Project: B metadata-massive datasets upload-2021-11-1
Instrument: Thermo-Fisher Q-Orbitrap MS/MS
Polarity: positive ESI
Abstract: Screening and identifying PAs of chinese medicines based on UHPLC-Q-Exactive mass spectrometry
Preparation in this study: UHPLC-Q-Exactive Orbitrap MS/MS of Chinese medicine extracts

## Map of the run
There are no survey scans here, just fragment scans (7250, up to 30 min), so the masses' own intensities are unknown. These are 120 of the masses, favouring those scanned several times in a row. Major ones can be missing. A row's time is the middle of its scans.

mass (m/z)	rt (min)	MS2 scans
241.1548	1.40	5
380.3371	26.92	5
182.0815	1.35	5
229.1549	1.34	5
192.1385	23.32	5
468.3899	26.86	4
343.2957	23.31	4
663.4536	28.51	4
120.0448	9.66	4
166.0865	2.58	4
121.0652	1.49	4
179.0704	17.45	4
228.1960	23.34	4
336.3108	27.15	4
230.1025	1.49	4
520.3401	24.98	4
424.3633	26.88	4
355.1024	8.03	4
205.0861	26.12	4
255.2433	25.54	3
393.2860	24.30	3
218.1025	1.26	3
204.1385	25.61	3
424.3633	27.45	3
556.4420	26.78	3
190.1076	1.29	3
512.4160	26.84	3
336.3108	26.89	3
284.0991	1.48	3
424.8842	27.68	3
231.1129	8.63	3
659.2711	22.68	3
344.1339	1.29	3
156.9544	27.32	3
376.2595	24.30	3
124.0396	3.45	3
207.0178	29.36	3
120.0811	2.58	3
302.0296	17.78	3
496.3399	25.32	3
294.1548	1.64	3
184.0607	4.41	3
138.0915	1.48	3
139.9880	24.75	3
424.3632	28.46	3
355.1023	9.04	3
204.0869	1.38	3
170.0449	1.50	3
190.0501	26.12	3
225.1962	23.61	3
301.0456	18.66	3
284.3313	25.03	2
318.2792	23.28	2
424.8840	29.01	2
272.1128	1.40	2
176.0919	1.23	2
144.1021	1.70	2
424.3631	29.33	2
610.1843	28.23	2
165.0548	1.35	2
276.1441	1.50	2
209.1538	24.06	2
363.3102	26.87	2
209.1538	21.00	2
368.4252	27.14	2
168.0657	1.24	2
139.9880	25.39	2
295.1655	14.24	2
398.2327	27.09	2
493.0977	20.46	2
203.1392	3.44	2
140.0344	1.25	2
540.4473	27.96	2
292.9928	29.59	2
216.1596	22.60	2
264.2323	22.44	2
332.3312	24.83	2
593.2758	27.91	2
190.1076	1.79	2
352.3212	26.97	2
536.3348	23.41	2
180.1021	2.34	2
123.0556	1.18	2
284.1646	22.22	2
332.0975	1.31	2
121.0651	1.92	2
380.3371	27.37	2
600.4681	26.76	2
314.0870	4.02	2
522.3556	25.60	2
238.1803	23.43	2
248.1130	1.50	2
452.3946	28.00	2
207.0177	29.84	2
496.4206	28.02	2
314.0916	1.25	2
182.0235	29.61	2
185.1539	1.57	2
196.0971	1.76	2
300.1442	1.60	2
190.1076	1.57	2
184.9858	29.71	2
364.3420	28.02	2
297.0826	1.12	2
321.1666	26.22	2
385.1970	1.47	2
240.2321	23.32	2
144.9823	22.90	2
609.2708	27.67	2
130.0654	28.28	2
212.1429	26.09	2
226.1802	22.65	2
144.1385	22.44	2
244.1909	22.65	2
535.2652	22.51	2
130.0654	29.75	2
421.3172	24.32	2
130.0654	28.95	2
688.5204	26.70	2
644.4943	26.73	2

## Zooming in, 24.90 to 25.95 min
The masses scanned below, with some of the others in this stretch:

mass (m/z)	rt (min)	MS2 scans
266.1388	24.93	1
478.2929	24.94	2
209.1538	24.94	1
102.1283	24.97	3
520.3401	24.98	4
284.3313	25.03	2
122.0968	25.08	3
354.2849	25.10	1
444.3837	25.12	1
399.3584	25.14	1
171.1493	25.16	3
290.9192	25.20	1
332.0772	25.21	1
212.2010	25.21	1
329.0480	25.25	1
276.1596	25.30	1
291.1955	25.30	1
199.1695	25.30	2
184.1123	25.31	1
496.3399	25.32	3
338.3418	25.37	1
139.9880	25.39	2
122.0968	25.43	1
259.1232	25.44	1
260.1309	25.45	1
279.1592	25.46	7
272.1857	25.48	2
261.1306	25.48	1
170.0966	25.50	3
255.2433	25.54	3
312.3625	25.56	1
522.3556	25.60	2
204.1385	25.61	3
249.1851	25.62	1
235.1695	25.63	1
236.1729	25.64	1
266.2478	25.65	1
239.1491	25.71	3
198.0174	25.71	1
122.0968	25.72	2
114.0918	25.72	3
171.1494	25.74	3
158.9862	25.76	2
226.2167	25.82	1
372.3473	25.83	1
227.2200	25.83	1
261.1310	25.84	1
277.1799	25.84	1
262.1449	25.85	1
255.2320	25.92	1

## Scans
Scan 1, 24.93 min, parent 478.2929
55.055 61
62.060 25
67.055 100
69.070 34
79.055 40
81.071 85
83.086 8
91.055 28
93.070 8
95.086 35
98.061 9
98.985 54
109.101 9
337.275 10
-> A weak lead: LPE 18:2, C23H44NO7P, [M+H]+. (p = 0.67).
Peak assignments:
- m/z 55.055 C4H7+
- m/z 62.060 C2H8NO+
- m/z 67.055 C5H7+
- m/z 69.070 C5H9+
- m/z 79.055 C6H7+
- m/z 81.071 C6H9+
- m/z 83.086 C6H11+
- m/z 91.055 C7H7+
- m/z 93.070 C7H9+
- m/z 95.086 C7H11+
- m/z 98.061 C5H8NO+
- m/z 98.985 H4O4P+
- m/z 109.101 C8H13+
- m/z 337.275 C21H37O3+

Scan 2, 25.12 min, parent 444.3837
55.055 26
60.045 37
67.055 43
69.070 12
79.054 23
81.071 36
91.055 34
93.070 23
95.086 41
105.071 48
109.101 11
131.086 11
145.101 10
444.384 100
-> Best ion formula, uncertain: C29H50NO2+. (p = 0.80).
Peak assignments:
- m/z 55.055 C4H7+
- m/z 60.045 C2H6NO+
- m/z 67.055 C5H7+
- m/z 69.070 C5H9+
- m/z 79.054 C6H7+
- m/z 81.071 C6H9+
- m/z 91.055 C7H7+
- m/z 93.070 C7H9+
- m/z 95.086 C7H11+
- m/z 105.071 C8H9+
- m/z 109.101 C8H13+
- m/z 131.086 C10H11+
- m/z 145.101 C11H13+
- m/z 444.384 C29H50NO2+ precursor

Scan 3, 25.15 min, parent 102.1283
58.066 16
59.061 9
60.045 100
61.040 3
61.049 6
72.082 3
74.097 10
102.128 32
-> Composition C6H16N+; not identified further. Some main peaks are unassigned, so the spectrum may be mixed.

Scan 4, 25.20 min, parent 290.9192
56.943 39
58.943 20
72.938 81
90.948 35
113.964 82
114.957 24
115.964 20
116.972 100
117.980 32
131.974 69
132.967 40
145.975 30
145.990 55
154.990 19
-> Reads as inorganic or metal-containing ion. (p = 0.80)

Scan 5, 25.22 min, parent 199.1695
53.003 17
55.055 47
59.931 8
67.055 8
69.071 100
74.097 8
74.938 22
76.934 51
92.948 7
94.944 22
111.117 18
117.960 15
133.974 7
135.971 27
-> Composition C12H23O2+; not identified further. (p = 1.00).
Peak assignments:
- m/z 53.003 C3HO+
- m/z 55.055 C4H7+
- m/z 67.055 C5H7+
- m/z 69.071 C5H9+
- m/z 111.117 C8H15+ loss of C4H8O2

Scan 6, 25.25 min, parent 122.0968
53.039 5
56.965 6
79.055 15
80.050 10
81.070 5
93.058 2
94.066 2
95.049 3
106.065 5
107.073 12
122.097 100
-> Composition C8H12N+; not identified further. (p = 1.00). Class: Pyridines and derivatives.
Peak assignments:
- m/z 53.039 C4H5+ loss of C4H7N
- m/z 79.055 C6H7+ loss of C2H5N
- m/z 80.050 C5H6N+ loss of C3H6
- m/z 81.070 C6H9+ loss of C2H3N
- m/z 93.058 C6H7N+•
- m/z 94.066 C6H8N+ loss of C2H4
- m/z 106.065 C7H8N+ loss of CH4
- m/z 107.073 C7H9N+•
- m/z 122.097 C8H12N+ precursor

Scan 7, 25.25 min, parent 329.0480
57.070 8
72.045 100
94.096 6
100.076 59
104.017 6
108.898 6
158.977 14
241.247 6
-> Small ions: 100.076 C5H10NO+, 57.070 C4H9+. No confident formula. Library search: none.

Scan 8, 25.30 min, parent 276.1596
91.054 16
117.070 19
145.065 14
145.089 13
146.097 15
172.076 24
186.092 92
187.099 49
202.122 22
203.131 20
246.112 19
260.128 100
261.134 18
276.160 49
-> Likely formula C16H21NO3 ([M+H]+, ion C16H22NO3+). (p = 0.93).
Peak assignments:
- m/z 91.054 C7H7+
- m/z 117.070 C9H9+
- m/z 145.065 C10H9O+
- m/z 145.089 C10H11N+•
- m/z 146.097 C10H12N+
- m/z 172.076 C11H10NO+
- m/z 186.092 C12H12NO+ loss of C4H10O2
- m/z 187.099 C12H13NO+•
- m/z 202.122 C13H16NO+ loss of C3H6O2
- m/z 203.131 C13H17NO+•
- m/z 246.112 C14H16NO3+ loss of C2H6
- m/z 260.128 C15H18NO3+ loss of CH4
- m/z 276.160 C16H22NO3+ precursor

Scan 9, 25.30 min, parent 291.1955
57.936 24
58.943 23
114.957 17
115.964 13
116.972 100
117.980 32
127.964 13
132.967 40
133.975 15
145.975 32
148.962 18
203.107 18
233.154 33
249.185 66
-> Best ion formula, uncertain: C18H27O3+. The call may need more than this one scan. Some main peaks are unassigned, so the spectrum may be mixed.

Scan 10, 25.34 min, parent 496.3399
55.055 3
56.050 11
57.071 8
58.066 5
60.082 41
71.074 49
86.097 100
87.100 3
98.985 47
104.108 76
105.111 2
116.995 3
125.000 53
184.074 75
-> Fragments are those of a lysophosphatidylcholine. Mass fits LPC 16:0, C24H50NO7P, as [M+H]+.
Peak assignments:
- m/z 56.050 C3H6N+
- m/z 57.071 C4H9+
- m/z 58.066 C3H8N+
- m/z 60.082 C3H10N+
- m/z 86.097 C5H12N+
- m/z 98.985 H4O4P+
- m/z 104.108 C5H14NO+
- m/z 125.000 C2H6O4P+
- m/z 184.074 C5H15NO4P+

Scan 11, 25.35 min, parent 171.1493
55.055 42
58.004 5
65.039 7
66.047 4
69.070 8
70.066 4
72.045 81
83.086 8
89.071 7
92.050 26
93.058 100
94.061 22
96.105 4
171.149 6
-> Likely formula C9H18N2O ([M+H]+, ion C9H19N2O+). (p = 0.95).
Peak assignments:
- m/z 55.055 C4H7+
- m/z 65.039 C5H5+
- m/z 69.070 C5H9+
- m/z 72.045 C3H6NO+ loss of C6H13N
- m/z 83.086 C6H11+ loss of C3H8N2O
- m/z 89.071 C3H9N2O+ loss of C6H10
- m/z 92.050 C6H6N+
- m/z 93.058 C6H7N+•
- m/z 171.149 C9H19N2O+ precursor
Possible structures for C9H18N2O [M+H]+ (probability):
- 0.48 3-Cyclohexyl-1,1-dimethylurea, CN(C)C(=O)NC1CCCCC1
- 0.52 something else

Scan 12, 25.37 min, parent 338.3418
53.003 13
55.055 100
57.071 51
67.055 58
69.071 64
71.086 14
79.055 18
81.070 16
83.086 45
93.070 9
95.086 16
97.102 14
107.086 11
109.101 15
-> Composition C22H44NO+; not identified further. (p = 1.00).
Peak assignments:
- m/z 53.003 C3HO+
- m/z 55.055 C4H7+
- m/z 57.071 C4H9+
- m/z 67.055 C5H7+
- m/z 69.071 C5H9+
- m/z 71.086 C5H11+
- m/z 79.055 C6H7+
- m/z 81.070 C6H9+
- m/z 83.086 C6H11+
- m/z 93.070 C7H9+
- m/z 95.086 C7H11+
- m/z 97.102 C7H13+
- m/z 107.086 C8H11+
- m/z 109.101 C8H13+

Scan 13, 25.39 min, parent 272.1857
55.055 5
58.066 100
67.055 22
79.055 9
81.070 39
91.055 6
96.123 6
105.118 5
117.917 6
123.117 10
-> Likely formula C14H25NO4 ([M+H]+, ion C14H26NO4+). (p = 0.94).
Peak assignments:
- m/z 55.055 C4H7+
- m/z 58.066 C3H8N+
- m/z 67.055 C5H7+
- m/z 79.055 C6H7+
- m/z 81.070 C6H9+
- m/z 91.055 C7H7+
- m/z 123.117 C9H15+
Possible structures for C14H25NO4 [M+H]+ (probability):
- 0.29 CC1(C)CC(OC(=O)CCCC(=O)O)CC(C)(C)N1
- 0.15 COC(=O)CCC(=O)OC1CC(C)(C)NC(C)(C)C1
- 0.09 CC(CC(=O)OC1CC(C)(C)NC(C)(C)C1)C(=O)O
- 0.47 something else

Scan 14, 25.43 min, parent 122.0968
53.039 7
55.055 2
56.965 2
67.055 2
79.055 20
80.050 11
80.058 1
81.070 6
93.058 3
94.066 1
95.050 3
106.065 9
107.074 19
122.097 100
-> Composition C8H12N+; not identified further. (p = 1.00). Class: Pyridines and derivatives.
Peak assignments:
- m/z 53.039 C4H5+ loss of C4H7N
- m/z 55.055 C4H7+ loss of C4H5N
- m/z 67.055 C5H7+ loss of C3H5N
- m/z 79.055 C6H7+ loss of C2H5N
- m/z 80.050 C5H6N+ loss of C3H6
- m/z 81.070 C6H9+ loss of C2H3N
- m/z 93.058 C6H7N+•
- m/z 94.066 C6H8N+ loss of C2H4
- m/z 106.065 C7H8N+ loss of CH4
- m/z 107.074 C7H9N+•
- m/z 122.097 C8H12N+ precursor

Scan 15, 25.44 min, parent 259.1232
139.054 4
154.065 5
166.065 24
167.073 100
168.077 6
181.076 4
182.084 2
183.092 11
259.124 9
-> Likely formula C18H14N2 ([M+H]+, ion C18H15N2+). (p = 0.97).
Peak assignments:
- m/z 139.054 C11H7+
- m/z 154.065 C11H8N+
- m/z 166.065 C12H8N+ loss of C6H7N
- m/z 167.073 C12H9N+•
- m/z 181.076 C12H9N2+ loss of C6H6
- m/z 183.092 C12H11N2+ loss of C6H4
- m/z 259.124 C18H15N2+ precursor
Possible structures for C18H14N2 [M+H]+ (probability):
- 0.39 N-phenylcarbazol-9-amine, c1ccc(Nn2c3ccccc3c3ccccc32)cc1
- 0.61 something else

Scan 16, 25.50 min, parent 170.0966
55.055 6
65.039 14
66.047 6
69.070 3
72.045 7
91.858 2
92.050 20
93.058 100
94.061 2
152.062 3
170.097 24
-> Composition C12H12N+; not identified further. (p = 1.00). Class: Benzene and substituted derivatives.
Peak assignments:
- m/z 55.055 C4H7+
- m/z 65.039 C5H5+
- m/z 92.050 C6H6N+ loss of C6H6
- m/z 93.058 C6H7N+•
- m/z 170.097 C12H12N+ precursor

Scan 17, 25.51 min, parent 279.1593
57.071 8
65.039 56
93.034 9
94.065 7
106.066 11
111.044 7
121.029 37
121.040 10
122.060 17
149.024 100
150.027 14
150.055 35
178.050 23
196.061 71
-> Tentatively Diisobutyl phthalate, CC(C)COC(=O)c1ccccc1C(=O)OCC(C)C or a related isomer (C16H22O4, [M+H]+). (p = 0.56). Class: Benzene and substituted derivatives.
Peak assignments:
- m/z 57.071 C4H9+
- m/z 65.039 C5H5+
- m/z 93.034 C6H5O+
- m/z 111.044 C6H7O2+
- m/z 121.029 C7H5O2+
- m/z 149.024 C8H5O3+

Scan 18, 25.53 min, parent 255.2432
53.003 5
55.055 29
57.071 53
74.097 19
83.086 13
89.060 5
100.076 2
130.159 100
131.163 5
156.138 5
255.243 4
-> Likely formula C15H30N2O ([M+H]+, ion C15H31N2O+). (p = 0.99). Class: Organic carbonic acids and derivatives.
Peak assignments:
- m/z 53.003 C3HO+
- m/z 55.055 C4H7+
- m/z 57.071 C4H9+
- m/z 74.097 C4H12N+
- m/z 83.086 C6H11+
- m/z 130.159 C8H20N+
- m/z 156.138 C9H18NO+ loss of C6H13N
- m/z 255.243 C15H31N2O+ precursor
Possible structures for C15H30N2O [M+H]+ (probability):
- 0.34 1,1-dibutyl-3-cyclohexylurea, CCCCN(CCCC)C(=O)NC1CCCCC1
- 0.66 something else

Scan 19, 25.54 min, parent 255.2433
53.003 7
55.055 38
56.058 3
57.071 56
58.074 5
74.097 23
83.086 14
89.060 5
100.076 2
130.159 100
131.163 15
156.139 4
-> Likely formula C15H30N2O ([M+H]+, ion C15H31N2O+). (p = 0.99). Class: Organic carbonic acids and derivatives.
Peak assignments:
- m/z 53.003 C3HO+
- m/z 55.055 C4H7+
- m/z 57.071 C4H9+
- m/z 74.097 C4H12N+
- m/z 83.086 C6H11+
- m/z 130.159 C8H20N+
Possible structures for C15H30N2O [M+H]+ (probability):
- 0.34 1,1-dibutyl-3-cyclohexylurea, CCCCN(CCCC)C(=O)NC1CCCCC1
- 0.66 something else

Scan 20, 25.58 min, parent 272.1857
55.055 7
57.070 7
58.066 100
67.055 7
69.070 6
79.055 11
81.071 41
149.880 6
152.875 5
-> Composition C14H26NO4+; not identified further. (p = 0.98).
Peak assignments:
- m/z 55.055 C4H7+
- m/z 57.070 C4H9+
- m/z 58.066 C3H8N+
- m/z 67.055 C5H7+
- m/z 69.070 C5H9+
- m/z 79.055 C6H7+
- m/z 81.071 C6H9+
Possible structures for C14H25NO4 [M+H]+ (probability):
- 0.12 CC1(C)CC(OC(=O)CCCC(=O)O)CC(C)(C)N1
- 0.03 COC(=O)CCC(=O)OC1CC(C)(C)NC(C)(C)C1
- 0.85 something else

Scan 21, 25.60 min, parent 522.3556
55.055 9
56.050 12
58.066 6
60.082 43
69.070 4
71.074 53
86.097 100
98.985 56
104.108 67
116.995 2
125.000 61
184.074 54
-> [M+H]+ of LPC 18:1, C26H52NO7P (rule-based lipid annotation).
Peak assignments:
- m/z 55.055 C4H7+
- m/z 56.050 C3H6N+
- m/z 58.066 C3H8N+
- m/z 60.082 C3H10N+
- m/z 69.070 C5H9+
- m/z 86.097 C5H12N+
- m/z 98.985 H4O4P+
- m/z 104.108 C5H14NO+
- m/z 125.000 C2H6O4P+
- m/z 184.074 C5H15NO4P+

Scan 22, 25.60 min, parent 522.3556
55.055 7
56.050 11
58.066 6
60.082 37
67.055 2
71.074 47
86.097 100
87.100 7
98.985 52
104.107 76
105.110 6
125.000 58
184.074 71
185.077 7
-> [M+H]+ of LPC 18:1, C26H52NO7P (rule-based lipid annotation). Double-bond position and branching are not determined.
Peak assignments:
- m/z 55.055 C4H7+
- m/z 56.050 C3H6N+
- m/z 58.066 C3H8N+
- m/z 60.082 C3H10N+
- m/z 86.097 C5H12N+
- m/z 98.985 H4O4P+
- m/z 104.107 C5H14NO+
- m/z 125.000 C2H6O4P+
- m/z 184.074 C5H15NO4P+

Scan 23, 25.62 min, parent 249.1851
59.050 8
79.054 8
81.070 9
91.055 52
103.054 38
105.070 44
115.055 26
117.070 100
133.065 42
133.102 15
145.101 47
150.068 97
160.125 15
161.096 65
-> Likely formula C16H24O2 ([M+H]+, ion C16H25O2+). (p = 0.97).
Peak assignments:
- m/z 59.050 C3H7O+
- m/z 79.054 C6H7+
- m/z 81.070 C6H9+
- m/z 91.055 C7H7+
- m/z 103.054 C8H7+
- m/z 105.070 C8H9+
- m/z 115.055 C9H7+
- m/z 117.070 C9H9+
- m/z 133.065 C9H9O+
- m/z 133.102 C10H13+
- m/z 145.101 C11H13+
- m/z 150.068 C9H10O2+•
- m/z 160.125 C12H16+•
- m/z 161.096 C11H13O+ loss of C5H12O
Possible structures for C16H24O2 [M+H]+ (probability):
- 0.12 [2-(Dimethoxymethyl)-1-heptenyl]benzene, CCCCCC(=Cc1ccccc1)C(OC)OC
- 0.88 something else

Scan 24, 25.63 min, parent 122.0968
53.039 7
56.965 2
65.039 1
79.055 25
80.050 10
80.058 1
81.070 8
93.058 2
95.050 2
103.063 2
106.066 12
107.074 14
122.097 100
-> Composition C8H12N+; not identified further. (p = 1.00).
Peak assignments:
- m/z 53.039 C4H5+ loss of C4H7N
- m/z 65.039 C5H5+ loss of C3H7N
- m/z 79.055 C6H7+ loss of C2H5N
- m/z 80.050 C5H6N+ loss of C3H6
- m/z 81.070 C6H9+ loss of C2H3N
- m/z 106.066 C7H8N+ loss of CH4
- m/z 107.074 C7H9N+•
- m/z 122.097 C8H12N+ precursor

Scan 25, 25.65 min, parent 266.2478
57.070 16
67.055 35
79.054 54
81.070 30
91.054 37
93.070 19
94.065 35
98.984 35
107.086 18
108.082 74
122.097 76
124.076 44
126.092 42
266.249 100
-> Composition C17H32NO+; not identified further. (p = 0.98).
Peak assignments:
- m/z 57.070 C4H9+
- m/z 67.055 C5H7+
- m/z 79.054 C6H7+
- m/z 81.070 C6H9+
- m/z 91.054 C7H7+
- m/z 93.070 C7H9+
- m/z 94.065 C6H8N+
- m/z 107.086 C8H11+
- m/z 108.082 C7H10N+
- m/z 122.097 C8H12N+
- m/z 124.076 C7H10NO+
- m/z 126.092 C7H12NO+
- m/z 266.249 C17H32NO+ precursor

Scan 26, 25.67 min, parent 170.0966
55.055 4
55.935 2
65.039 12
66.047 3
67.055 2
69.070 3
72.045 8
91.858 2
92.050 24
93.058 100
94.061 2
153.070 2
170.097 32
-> Composition C12H12N+; not identified further. (p = 1.00). Class: Benzene and substituted derivatives.
Peak assignments:
- m/z 55.055 C4H7+
- m/z 65.039 C5H5+
- m/z 92.050 C6H6N+ loss of C6H6
- m/z 93.058 C6H7N+•
- m/z 170.097 C12H12N+ precursor

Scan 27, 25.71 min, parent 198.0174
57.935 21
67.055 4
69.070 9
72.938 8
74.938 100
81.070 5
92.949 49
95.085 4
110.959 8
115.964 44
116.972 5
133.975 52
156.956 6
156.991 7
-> Reads as inorganic or metal-containing ion. (p = 0.80)

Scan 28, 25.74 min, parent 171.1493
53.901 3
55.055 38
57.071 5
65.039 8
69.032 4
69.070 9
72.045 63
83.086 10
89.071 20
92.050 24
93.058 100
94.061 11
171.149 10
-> Likely formula C9H18N2O ([M+H]+, ion C9H19N2O+). (p = 0.88).
Peak assignments:
- m/z 55.055 C4H7+
- m/z 57.071 C4H9+
- m/z 65.039 C5H5+
- m/z 69.070 C5H9+
- m/z 72.045 C3H6NO+ loss of C6H13N
- m/z 83.086 C6H11+ loss of C3H8N2O
- m/z 89.071 C3H9N2O+ loss of C6H10
- m/z 92.050 C6H6N+
- m/z 93.058 C6H7N+•
- m/z 171.149 C9H19N2O+ precursor
Possible structures for C9H18N2O [M+H]+ (probability):
- 0.35 3-Cyclohexyl-1,1-dimethylurea, CN(C)C(=O)NC1CCCCC1
- 0.65 something else

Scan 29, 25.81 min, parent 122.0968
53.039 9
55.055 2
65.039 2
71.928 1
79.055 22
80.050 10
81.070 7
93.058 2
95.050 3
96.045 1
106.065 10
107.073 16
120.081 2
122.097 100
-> Composition C8H12N+; not identified further. (p = 1.00).
Peak assignments:
- m/z 53.039 C4H5+ loss of C4H7N
- m/z 55.055 C4H7+ loss of C4H5N
- m/z 65.039 C5H5+ loss of C3H7N
- m/z 79.055 C6H7+ loss of C2H5N
- m/z 80.050 C5H6N+ loss of C3H6
- m/z 81.070 C6H9+ loss of C2H3N
- m/z 106.065 C7H8N+ loss of CH4
- m/z 107.073 C7H9N+•
- m/z 122.097 C8H12N+ precursor

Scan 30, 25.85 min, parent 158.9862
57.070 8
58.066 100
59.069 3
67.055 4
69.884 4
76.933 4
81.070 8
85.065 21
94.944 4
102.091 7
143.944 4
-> No confident formula. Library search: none.

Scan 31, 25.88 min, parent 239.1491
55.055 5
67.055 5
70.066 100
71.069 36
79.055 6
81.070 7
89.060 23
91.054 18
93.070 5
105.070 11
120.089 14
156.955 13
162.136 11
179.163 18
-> Small ions: 89.060 C4H9O2+. No confident formula. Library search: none.

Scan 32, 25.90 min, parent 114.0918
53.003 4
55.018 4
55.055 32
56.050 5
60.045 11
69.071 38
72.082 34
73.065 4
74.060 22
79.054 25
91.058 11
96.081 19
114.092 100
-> Likely formula C6H11NO ([M+H]+, ion C6H12NO+). (p = 0.82).
Peak assignments:
- m/z 53.003 C3HO+
- m/z 55.018 C3H3O+ loss of C3H9N
- m/z 55.055 C4H7+ loss of C2H5NO
- m/z 56.050 C3H6N+ loss of C3H6O
- m/z 60.045 C2H6NO+ loss of C4H6
- m/z 69.071 C5H9+ loss of CH3NO
- m/z 72.082 C4H10N+ loss of C2H2O
- m/z 73.065 C4H9O+ loss of C2H3N
- m/z 74.060 C3H8NO+ loss of C3H4
- m/z 79.054 C6H7+ loss of H2O + NH3
- m/z 96.081 C6H10N+ loss of H2O
- m/z 114.092 C6H12NO+ precursor
Possible structures (probability):
- 0.50 Caprolactam, OC1=NCCCCC1 as [M+H]+
- 0.05 beta-Homovaline, CC(C)C(N)CC(=O)O as [M+H-H2O]+
- 0.45 something else

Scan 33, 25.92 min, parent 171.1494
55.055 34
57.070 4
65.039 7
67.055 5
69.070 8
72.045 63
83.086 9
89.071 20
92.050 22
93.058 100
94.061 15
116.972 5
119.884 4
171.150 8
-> Likely formula C9H18N2O ([M+H]+, ion C9H19N2O+). (p = 0.87).
Peak assignments:
- m/z 55.055 C4H7+
- m/z 65.039 C5H5+
- m/z 67.055 C5H7+
- m/z 69.070 C5H9+
- m/z 72.045 C3H6NO+ loss of C6H13N
- m/z 83.086 C6H11+ loss of C3H8N2O
- m/z 89.071 C3H9N2O+ loss of C6H10
- m/z 92.050 C6H6N+
- m/z 93.058 C6H7N+•
- m/z 171.150 C9H19N2O+ precursor
Possible structures for C9H18N2O [M+H]+ (probability):
- 0.35 3-Cyclohexyl-1,1-dimethylurea, CN(C)C(=O)NC1CCCCC1
- 0.65 something else

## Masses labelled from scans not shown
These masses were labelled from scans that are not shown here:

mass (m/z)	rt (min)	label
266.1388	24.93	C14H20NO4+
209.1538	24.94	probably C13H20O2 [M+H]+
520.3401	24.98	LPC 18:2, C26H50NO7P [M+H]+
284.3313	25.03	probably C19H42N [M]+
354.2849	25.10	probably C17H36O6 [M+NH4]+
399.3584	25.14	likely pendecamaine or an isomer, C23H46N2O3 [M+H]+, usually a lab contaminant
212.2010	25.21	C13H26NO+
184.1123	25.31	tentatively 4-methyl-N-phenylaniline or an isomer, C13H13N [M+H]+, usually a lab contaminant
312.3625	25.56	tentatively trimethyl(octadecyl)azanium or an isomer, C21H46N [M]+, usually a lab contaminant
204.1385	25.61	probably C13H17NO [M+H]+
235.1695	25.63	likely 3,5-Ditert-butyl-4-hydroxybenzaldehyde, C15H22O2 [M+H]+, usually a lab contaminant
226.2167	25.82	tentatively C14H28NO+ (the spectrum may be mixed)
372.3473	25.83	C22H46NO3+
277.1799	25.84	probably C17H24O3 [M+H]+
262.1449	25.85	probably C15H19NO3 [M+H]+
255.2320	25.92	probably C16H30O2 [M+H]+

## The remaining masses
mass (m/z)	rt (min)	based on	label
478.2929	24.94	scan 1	tentatively LPE 18:2, C23H44NO7P [M+H]+
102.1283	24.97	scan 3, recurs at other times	probably C6H16N+ (the spectrum may be mixed) (perhaps background, or a peak's tail)
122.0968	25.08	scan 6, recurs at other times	C8H12N+ (perhaps background, or a peak's tail)
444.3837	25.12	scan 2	tentatively C29H50NO2+
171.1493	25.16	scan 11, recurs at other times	probably C9H18N2O [M+H]+ (perhaps background, or a peak's tail)
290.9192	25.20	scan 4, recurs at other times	probably an inorganic or metal-containing ion (perhaps background, or a peak's tail)
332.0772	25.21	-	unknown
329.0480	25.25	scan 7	unknown
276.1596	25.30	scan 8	probably C16H21NO3 [M+H]+
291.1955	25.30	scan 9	tentatively C18H27O3+ (the spectrum may be mixed)
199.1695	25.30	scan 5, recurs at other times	C12H23O2+ (perhaps background, or a peak's tail)
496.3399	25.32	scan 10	LPC 16:0, C24H50NO7P [M+H]+
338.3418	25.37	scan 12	C22H44NO+
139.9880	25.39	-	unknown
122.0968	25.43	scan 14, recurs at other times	C8H12N+ (perhaps background, or a peak's tail)
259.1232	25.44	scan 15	probably C18H14N2 [M+H]+
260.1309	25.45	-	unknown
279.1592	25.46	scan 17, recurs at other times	tentatively Diisobutyl phthalate or an isomer, C16H22O4 [M+H]+, usually a lab contaminant (perhaps background, or a peak's tail)
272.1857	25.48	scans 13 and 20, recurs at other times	probably C14H25NO4 [M+H]+ (perhaps background, or a peak's tail)
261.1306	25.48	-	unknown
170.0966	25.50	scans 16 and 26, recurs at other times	C12H12N+ (perhaps background, or a peak's tail)
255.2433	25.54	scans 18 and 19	probably C15H30N2O [M+H]+
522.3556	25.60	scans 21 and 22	LPC 18:1, C26H52NO7P [M+H]+
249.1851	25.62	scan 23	probably C16H24O2 [M+H]+
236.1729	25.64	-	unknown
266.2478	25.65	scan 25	C17H32NO+
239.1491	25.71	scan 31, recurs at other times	unknown (perhaps background, or a peak's tail)
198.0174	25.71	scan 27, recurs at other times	probably an inorganic or metal-containing ion (perhaps background, or a peak's tail)
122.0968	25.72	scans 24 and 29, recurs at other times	C8H12N+ (perhaps background, or a peak's tail)
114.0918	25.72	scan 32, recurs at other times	probably C6H11NO [M+H]+ (perhaps background, or a peak's tail)
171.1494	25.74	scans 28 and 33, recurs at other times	probably C9H18N2O [M+H]+ (perhaps background, or a peak's tail)
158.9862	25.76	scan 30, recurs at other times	unknown (perhaps background, or a peak's tail)
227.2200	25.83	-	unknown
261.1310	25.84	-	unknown